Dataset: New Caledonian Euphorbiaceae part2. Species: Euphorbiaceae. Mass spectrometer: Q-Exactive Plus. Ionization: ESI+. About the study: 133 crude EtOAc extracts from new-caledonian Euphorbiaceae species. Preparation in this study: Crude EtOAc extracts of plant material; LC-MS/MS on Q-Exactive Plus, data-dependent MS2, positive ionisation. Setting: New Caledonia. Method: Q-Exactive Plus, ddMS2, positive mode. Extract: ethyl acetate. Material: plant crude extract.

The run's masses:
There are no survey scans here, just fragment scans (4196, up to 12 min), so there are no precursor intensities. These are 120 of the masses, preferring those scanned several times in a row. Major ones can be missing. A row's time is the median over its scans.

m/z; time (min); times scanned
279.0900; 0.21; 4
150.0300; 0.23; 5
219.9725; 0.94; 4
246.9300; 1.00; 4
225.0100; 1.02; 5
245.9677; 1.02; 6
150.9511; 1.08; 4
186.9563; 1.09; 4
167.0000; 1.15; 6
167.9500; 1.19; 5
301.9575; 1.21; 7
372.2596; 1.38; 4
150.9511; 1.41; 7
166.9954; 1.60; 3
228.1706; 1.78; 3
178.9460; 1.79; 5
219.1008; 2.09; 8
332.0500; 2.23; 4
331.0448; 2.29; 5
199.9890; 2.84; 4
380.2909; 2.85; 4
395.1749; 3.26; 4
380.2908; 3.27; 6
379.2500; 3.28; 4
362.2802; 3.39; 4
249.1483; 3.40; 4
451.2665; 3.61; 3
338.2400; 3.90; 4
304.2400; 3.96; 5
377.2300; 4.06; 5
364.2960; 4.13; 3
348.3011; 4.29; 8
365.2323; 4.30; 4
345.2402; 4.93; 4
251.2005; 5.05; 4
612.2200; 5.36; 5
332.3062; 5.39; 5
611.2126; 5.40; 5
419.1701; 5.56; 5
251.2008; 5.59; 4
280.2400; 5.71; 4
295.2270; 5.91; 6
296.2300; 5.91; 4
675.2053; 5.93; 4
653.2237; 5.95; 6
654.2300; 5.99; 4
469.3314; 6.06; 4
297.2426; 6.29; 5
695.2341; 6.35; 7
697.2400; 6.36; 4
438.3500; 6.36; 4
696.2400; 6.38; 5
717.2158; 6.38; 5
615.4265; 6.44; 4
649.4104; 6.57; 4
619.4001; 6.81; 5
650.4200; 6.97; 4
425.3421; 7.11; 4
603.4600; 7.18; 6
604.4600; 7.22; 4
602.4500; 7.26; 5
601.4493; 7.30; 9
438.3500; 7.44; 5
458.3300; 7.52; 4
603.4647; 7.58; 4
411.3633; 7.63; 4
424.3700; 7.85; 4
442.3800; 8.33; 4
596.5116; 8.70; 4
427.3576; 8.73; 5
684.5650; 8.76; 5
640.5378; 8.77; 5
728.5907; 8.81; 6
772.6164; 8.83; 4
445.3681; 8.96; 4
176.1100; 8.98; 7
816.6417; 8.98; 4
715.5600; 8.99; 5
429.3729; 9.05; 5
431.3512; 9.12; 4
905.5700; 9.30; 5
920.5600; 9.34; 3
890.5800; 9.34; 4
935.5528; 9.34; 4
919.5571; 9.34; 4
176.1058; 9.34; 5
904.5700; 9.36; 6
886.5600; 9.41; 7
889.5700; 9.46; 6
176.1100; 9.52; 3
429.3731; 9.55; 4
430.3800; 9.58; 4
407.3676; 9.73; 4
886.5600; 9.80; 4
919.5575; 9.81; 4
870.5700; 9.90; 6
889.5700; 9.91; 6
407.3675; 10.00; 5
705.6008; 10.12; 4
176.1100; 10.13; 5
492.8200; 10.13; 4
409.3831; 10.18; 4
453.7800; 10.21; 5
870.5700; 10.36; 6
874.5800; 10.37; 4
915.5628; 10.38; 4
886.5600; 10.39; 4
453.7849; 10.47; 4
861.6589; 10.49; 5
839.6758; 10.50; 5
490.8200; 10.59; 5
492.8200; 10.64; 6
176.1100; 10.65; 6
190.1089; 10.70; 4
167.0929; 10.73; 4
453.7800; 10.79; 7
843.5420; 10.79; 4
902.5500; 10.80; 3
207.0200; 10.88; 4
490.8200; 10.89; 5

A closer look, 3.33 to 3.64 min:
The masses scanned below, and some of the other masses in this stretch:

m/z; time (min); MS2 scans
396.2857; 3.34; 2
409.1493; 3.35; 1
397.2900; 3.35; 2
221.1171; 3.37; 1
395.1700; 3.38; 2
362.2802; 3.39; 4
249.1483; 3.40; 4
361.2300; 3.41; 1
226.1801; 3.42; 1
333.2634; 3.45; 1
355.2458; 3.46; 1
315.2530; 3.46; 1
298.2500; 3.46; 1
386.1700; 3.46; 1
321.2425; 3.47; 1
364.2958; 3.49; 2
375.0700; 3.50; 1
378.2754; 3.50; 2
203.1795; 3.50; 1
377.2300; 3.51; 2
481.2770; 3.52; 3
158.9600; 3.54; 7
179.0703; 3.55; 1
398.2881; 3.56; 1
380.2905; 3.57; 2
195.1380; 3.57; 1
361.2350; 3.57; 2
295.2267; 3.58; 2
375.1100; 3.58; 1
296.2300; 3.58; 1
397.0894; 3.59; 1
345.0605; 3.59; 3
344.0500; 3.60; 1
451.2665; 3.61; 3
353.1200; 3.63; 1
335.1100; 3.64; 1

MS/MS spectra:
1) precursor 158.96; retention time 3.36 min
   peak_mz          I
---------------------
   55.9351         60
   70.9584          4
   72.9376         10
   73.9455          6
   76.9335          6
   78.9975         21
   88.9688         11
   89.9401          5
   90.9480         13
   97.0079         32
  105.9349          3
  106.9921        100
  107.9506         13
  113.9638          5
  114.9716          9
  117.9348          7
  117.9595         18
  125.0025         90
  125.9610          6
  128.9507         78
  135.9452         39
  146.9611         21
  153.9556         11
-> Likely inorganic or metal-containing ion. Estimated probability 0.80.

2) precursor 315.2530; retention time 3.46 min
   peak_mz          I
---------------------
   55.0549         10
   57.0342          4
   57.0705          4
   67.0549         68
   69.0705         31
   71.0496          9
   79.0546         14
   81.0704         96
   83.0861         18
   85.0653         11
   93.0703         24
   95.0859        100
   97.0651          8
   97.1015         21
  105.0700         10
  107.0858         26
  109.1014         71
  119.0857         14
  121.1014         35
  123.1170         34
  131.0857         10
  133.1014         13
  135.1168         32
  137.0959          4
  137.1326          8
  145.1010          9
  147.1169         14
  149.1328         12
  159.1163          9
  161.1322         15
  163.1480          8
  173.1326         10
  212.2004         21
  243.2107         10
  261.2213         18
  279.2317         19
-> [M+H]+ of FA 18:1;O2, C18H34O4; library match, given at the level the spectrum supports. The places of the oxygens and of any double bond are not determined.
Peak formulas, by exact mass:
  55.0549 = C4H7+
  57.0705 = C4H9+
  67.0549 = C5H7+
  69.0705 = C5H9+
  71.0496 = C4H7O+
  79.0546 = C6H7+
  81.0704 = C6H9+
  83.0861 = C6H11+
  85.0653 = C5H9O+
  93.0703 = C7H9+
  95.0859 = C7H11+
  97.0651 = C6H9O+
  97.1015 = C7H13+
  105.0700 = C8H9+
  107.0858 = C8H11+
  109.1014 = C8H13+
  119.0857 = C9H11+
  123.1170 = C9H15+ (loss of C9H20O4)
  131.0857 = C10H11+
  137.1326 = C10H17+ (loss of C8H18O4)
  145.1010 = C11H13+
  147.1169 = C11H15+
  149.1328 = C11H17+
  159.1163 = C12H15+
  173.1326 = C13H17+
  261.2213 = C18H29O+ (loss of 3 H2O)
  279.2317 = C18H31O2+ (loss of 2 H2O)

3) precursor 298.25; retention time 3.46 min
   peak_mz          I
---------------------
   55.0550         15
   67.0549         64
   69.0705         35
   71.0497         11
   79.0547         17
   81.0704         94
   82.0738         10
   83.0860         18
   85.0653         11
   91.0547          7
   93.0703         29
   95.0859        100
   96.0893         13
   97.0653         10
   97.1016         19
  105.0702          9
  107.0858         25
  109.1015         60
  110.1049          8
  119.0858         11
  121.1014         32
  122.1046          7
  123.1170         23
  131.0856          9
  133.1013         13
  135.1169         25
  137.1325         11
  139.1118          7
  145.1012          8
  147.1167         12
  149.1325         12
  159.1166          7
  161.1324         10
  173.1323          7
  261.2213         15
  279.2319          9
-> Fragments with one fitting formula: 161.1324 C12H17+, 149.1325 C11H17+, 147.1167 C11H15+, 139.1118 C9H15O+, 137.1325 C10H17+, 133.1013 C10H13+, 123.1170 C9H15+, 119.0858 C9H11+, 109.1015 C8H13+, 107.0858 C8H11+, 105.0702 C8H9+, 97.1016 C7H13+, 97.0653 C6H9O+, 95.0859 C7H11+, 93.0703 C7H9+, 91.0547 C7H7+, 85.0653 C5H9O+, 83.0860 C6H11+, 81.0704 C6H9+, 79.0547 C6H7+, 71.0497 C4H7O+, 69.0705 C5H9+, 67.0549 C5H7+, 55.0550 C4H7+. Formula: undetermined. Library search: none.

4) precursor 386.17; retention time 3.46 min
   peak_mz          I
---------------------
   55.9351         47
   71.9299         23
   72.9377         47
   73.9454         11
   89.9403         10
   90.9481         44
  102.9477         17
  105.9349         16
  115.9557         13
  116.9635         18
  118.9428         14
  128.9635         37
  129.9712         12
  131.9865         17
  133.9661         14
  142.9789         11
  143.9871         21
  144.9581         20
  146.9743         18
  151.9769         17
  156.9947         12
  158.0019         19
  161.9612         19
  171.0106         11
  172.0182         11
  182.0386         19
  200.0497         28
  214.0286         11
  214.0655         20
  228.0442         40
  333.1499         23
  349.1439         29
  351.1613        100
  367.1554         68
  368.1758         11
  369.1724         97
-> Probably not a sample metabolite as such: iron adduct ion, FeC13H34N2O7+. Estimated probability 0.80.

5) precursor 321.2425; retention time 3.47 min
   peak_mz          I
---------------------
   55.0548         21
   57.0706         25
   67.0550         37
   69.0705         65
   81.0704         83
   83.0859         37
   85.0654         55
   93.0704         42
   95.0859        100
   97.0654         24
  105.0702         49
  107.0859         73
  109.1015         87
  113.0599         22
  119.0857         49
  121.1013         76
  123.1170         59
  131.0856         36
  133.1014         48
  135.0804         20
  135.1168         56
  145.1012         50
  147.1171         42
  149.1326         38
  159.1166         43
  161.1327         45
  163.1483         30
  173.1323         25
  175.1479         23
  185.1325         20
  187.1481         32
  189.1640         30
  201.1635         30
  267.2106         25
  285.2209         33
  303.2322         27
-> Tentative: Grindelic acid (C20H32O3, [M+H]+), CC1=CCC2C(C)(C)CCCC2(C)C12CCC(C)(CC(=O)O)O2, or a close isomer. The isomer CC1=CCC(C(C)(C)O)CCC(C)=CCCC(C(=O)O)=CCC1 fits about as well.
Peak formulas, by exact mass:
  55.0548 = C4H7+
  57.0706 = C4H9+
  67.0550 = C5H7+
  69.0705 = C5H9+
  81.0704 = C6H9+
  83.0859 = C6H11+
  85.0654 = C5H9O+
  93.0704 = C7H9+
  95.0859 = C7H11+
  97.0654 = C6H9O+
  105.0702 = C8H9+
  107.0859 = C8H11+
  109.1015 = C8H13+
  119.0857 = C9H11+
  131.0856 = C10H11+ (loss of C10H22O3)
  133.1014 = C10H13+ (loss of C10H20O3)
  145.1012 = C11H13+ (loss of C9H20O3)
  147.1171 = C11H15+ (loss of C9H18O3)
  149.1326 = C11H17+ (loss of C9H16O3)
  159.1166 = C12H15+ (loss of C8H18O3)
  161.1327 = C12H17+ (loss of C8H16O3)
  163.1483 = C12H19+ (loss of C8H14O3)
  173.1323 = C13H17+ (loss of C7H16O3)
  175.1479 = C13H19+ (loss of C7H14O3)
  187.1481 = C14H19+ (loss of C6H14O3)
  201.1635 = C15H21+ (loss of C5H12O3)

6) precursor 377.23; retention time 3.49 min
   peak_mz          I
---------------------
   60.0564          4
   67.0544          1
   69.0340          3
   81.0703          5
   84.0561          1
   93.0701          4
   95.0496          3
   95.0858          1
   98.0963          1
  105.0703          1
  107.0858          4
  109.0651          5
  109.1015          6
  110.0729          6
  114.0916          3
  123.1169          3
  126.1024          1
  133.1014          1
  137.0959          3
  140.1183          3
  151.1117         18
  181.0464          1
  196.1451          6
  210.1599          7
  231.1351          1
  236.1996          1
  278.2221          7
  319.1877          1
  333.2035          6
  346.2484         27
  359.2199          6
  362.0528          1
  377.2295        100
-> Fragments with one fitting formula: 140.1183 C7H14N3+, 133.1014 C10H13+, 126.1024 C6H12N3+, 123.1169 C9H15+, 114.0916 C6H12NO+, 109.1015 C8H13+, 109.0651 C7H9O+, 107.0858 C8H11+, 95.0496 C6H7O+, 93.0701 C7H9+, 81.0703 C6H9+, 69.0340 C4H5O+. Formula: undetermined. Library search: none.

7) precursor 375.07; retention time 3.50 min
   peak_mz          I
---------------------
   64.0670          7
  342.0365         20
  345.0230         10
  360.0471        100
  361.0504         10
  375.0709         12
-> Formula: undetermined. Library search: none.

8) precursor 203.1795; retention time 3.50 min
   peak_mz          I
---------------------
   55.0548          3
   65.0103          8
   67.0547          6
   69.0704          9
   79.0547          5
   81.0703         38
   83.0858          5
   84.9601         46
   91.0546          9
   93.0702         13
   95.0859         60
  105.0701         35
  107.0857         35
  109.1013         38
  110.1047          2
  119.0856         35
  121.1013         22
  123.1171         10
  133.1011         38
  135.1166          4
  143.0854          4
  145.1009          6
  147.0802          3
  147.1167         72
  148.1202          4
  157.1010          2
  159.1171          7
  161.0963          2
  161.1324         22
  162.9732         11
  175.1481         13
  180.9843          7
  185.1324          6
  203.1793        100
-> Fragments with one fitting formula: 161.1324 C12H17+, 159.1171 C12H15+, 147.1167 C11H15+, 133.1011 C10H13+, 123.1171 C9H15+, 119.0856 C9H11+, 109.1013 C8H13+, 107.0857 C8H11+, 105.0701 C8H9+, 95.0859 C7H11+, 93.0702 C7H9+, 91.0546 C7H7+, 83.0858 C6H11+, 81.0703 C6H9+, 79.0547 C6H7+, 69.0704 C5H9+, 67.0547 C5H7+. Formula: undetermined. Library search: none.

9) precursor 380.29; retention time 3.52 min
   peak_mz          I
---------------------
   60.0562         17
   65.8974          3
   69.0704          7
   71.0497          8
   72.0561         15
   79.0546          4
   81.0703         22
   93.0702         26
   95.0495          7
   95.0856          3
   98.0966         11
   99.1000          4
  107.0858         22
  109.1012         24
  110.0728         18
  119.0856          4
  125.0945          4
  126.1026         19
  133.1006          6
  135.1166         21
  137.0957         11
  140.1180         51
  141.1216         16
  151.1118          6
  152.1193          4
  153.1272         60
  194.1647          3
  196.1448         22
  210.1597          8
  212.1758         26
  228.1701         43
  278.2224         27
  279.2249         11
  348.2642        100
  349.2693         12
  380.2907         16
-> Fragments with one fitting formula: 151.1118 C10H15O+, 140.1180 C7H14N3+, 126.1026 C6H12N3+, 109.1012 C8H13+, 107.0858 C8H11+, 98.0966 C6H12N+, 95.0495 C6H7O+, 93.0702 C7H9+, 81.0703 C6H9+, 72.0561 C2H6N3+, 71.0497 C4H7O+, 69.0704 C5H9+. Formula: undetermined. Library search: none.

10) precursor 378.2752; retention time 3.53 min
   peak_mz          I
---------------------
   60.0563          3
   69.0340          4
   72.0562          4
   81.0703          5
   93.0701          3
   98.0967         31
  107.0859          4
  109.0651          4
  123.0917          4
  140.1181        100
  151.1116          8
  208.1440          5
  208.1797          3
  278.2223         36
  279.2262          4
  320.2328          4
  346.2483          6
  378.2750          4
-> Fragments with one fitting formula: 140.1181 C7H14N3+, 98.0967 C6H12N+, 81.0703 C6H9+. Formula: undetermined. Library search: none.

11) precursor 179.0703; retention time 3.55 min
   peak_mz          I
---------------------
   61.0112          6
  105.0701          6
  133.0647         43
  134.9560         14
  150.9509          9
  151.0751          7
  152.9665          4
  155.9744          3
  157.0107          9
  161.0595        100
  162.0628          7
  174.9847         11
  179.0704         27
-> Fragments with one fitting formula: 105.0701 C8H9+. Formula: undetermined. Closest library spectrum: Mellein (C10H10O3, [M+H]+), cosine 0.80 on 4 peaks; too weak to name it.

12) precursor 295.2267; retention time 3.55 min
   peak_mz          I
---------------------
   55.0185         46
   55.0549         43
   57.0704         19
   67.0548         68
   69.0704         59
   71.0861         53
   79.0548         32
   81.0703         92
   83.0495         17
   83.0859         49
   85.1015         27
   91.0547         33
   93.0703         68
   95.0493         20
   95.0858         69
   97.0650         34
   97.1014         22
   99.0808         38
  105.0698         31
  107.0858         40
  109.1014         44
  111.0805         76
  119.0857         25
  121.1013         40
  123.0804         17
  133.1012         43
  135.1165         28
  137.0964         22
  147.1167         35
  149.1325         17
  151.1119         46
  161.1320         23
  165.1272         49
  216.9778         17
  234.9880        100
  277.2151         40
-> Formula only (level 4): C18H30O3, [M+H]+.
Peak formulas, by exact mass:
  55.0185 = C3H3O+
  55.0549 = C4H7+
  57.0704 = C4H9+
  67.0548 = C5H7+
  69.0704 = C5H9+
  71.0861 = C5H11+
  79.0548 = C6H7+
  81.0703 = C6H9+
  83.0495 = C5H7O+
  83.0859 = C6H11+
  85.1015 = C6H13+
  91.0547 = C7H7+
  93.0703 = C7H9+
  95.0493 = C6H7O+
  95.0858 = C7H11+
  97.0650 = C6H9O+ (loss of C12H22O2)
  97.1014 = C7H13+ (loss of C11H18O3)
  99.0808 = C6H11O+ (loss of C12H20O2)
  105.0698 = C8H9+ (loss of C10H22O3)
  107.0858 = C8H11+ (loss of C10H20O3)
  109.1014 = C8H13+ (loss of C10H18O3)
  111.0805 = C7H11O+ (loss of C11H20O2)
  119.0857 = C9H11+ (loss of C9H20O3)
  123.0804 = C8H11O+ (loss of C10H20O2)
  133.1012 = C10H13+ (loss of C8H18O3)
  137.0964 = C9H13O+ (loss of C9H18O2)
  147.1167 = C11H15+ (loss of C7H16O3)
  149.1325 = C11H17+ (loss of C7H14O3)
  151.1119 = C10H15O+ (loss of C8H16O2)
  161.1320 = C12H17+ (loss of C6H14O3)
  165.1272 = C11H17O+ (loss of C7H14O2)

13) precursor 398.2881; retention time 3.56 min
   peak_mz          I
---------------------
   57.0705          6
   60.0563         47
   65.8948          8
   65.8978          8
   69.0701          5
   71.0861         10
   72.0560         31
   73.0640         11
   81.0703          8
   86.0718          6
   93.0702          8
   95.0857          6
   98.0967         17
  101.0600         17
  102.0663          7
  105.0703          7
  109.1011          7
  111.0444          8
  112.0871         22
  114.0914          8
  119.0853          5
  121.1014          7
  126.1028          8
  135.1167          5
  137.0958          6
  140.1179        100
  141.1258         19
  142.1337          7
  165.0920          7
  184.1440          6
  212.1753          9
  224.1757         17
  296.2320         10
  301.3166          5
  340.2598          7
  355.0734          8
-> Fragments with one fitting formula: 165.0920 C10H13O2+, 142.1337 C7H16N3+, 126.1028 C6H12N3+, 114.0914 C6H12NO+, 112.0871 C5H10N3+, 111.0444 C6H7O2+, 109.1011 C8H13+, 105.0703 C8H9+, 101.0600 C5H9O2+, 98.0967 C6H12N+, 95.0857 C7H11+, 93.0702 C7H9+, 86.0718 C3H8N3+, 81.0703 C6H9+, 72.0560 C2H6N3+, 71.0861 C5H11+, 57.0705 C4H9+. Formula: undetermined. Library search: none.

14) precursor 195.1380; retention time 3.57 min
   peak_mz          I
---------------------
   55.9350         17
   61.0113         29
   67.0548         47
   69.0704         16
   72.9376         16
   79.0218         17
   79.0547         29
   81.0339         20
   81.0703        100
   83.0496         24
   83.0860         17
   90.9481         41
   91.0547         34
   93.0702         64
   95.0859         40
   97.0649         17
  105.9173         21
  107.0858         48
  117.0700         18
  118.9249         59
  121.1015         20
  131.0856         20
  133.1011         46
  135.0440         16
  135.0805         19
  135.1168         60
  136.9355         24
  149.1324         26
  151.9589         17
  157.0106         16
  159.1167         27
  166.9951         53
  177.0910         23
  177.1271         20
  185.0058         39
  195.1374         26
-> Fragments with one fitting formula: 149.1324 C11H17+, 135.0805 C9H11O+, 133.1011 C10H13+, 107.0858 C8H11+, 97.0649 C6H9O+, 95.0859 C7H11+, 93.0702 C7H9+, 91.0547 C7H7+, 83.0860 C6H11+, 83.0496 C5H7O+, 81.0703 C6H9+, 81.0339 C5H5O+, 79.0547 C6H7+, 69.0704 C5H9+, 67.0548 C5H7+. Possible markers: 91.0547 (benzyl or tropylium). Formula: undetermined. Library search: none.

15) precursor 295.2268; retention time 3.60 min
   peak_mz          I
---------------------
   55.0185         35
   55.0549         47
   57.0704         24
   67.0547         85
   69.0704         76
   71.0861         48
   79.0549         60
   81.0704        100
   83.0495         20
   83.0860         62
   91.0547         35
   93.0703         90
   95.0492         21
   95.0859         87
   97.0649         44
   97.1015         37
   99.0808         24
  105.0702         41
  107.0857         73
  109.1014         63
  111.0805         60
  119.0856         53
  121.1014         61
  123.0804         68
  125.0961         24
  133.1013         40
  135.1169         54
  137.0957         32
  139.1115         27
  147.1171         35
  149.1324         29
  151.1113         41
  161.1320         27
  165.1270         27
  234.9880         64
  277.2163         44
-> FA 18:3;O, C18H30O3, [M+H]+ (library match).
Peak formulas, by exact mass:
  55.0549 = C4H7+
  57.0704 = C4H9+
  67.0547 = C5H7+
  69.0704 = C5H9+
  71.0861 = C5H11+
  79.0549 = C6H7+
  81.0704 = C6H9+
  83.0495 = C5H7O+
  83.0860 = C6H11+
  91.0547 = C7H7+
  93.0703 = C7H9+
  95.0492 = C6H7O+
  95.0859 = C7H11+
  97.0649 = C6H9O+ (loss of C12H22O2)
  97.1015 = C7H13+ (loss of C11H18O3)
  99.0808 = C6H11O+ (loss of C12H20O2)
  105.0702 = C8H9+ (loss of C10H22O3)
  107.0857 = C8H11+ (loss of C10H20O3)
  109.1014 = C8H13+ (loss of C10H18O3)
  119.0856 = C9H11+ (loss of C9H20O3)
  123.0804 = C8H11O+ (loss of C10H20O2)
  125.0961 = C8H13O+ (loss of C10H18O2)
  133.1013 = C10H13+ (loss of C8H18O3)
  137.0957 = C9H13O+ (loss of C9H18O2)
  147.1171 = C11H15+ (loss of C7H16O3)
  149.1324 = C11H17+ (loss of C7H14O3)
  151.1113 = C10H15O+ (loss of C8H16O2)
  161.1320 = C12H17+ (loss of C6H14O3)
  165.1270 = C11H17O+ (loss of C7H14O2)
  277.2163 = C18H29O2+ (loss of H2O)

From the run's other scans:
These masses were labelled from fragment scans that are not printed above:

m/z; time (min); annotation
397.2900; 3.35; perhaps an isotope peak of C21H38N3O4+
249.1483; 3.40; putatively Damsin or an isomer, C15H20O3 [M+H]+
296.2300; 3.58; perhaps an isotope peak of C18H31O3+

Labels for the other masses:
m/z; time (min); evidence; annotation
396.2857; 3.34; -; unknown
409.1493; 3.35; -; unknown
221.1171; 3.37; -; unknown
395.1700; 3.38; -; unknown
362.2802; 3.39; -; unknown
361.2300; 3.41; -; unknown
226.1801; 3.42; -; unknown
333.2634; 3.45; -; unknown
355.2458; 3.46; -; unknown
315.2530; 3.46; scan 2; putatively FA 18:1;O2, C18H34O4 [M+H]+
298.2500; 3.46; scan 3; unknown
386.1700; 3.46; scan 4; probably an iron adduct ion
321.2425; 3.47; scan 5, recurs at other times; tentatively Grindelic acid or an isomer, C20H32O3 [M+H]+ (perhaps background, or a peak's tail)
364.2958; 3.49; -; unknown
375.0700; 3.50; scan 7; unknown
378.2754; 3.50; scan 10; unknown
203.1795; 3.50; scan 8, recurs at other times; unknown (perhaps background, or a peak's tail)
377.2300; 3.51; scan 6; unknown
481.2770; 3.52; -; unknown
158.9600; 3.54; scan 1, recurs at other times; probably an inorganic or metal-containing ion (perhaps background, or a peak's tail)
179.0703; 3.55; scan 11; unknown
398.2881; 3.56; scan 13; unknown
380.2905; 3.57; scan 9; unknown
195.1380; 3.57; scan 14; unknown
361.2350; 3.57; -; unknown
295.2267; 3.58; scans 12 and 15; putatively FA 18:3;O, C18H30O3 [M+H]+
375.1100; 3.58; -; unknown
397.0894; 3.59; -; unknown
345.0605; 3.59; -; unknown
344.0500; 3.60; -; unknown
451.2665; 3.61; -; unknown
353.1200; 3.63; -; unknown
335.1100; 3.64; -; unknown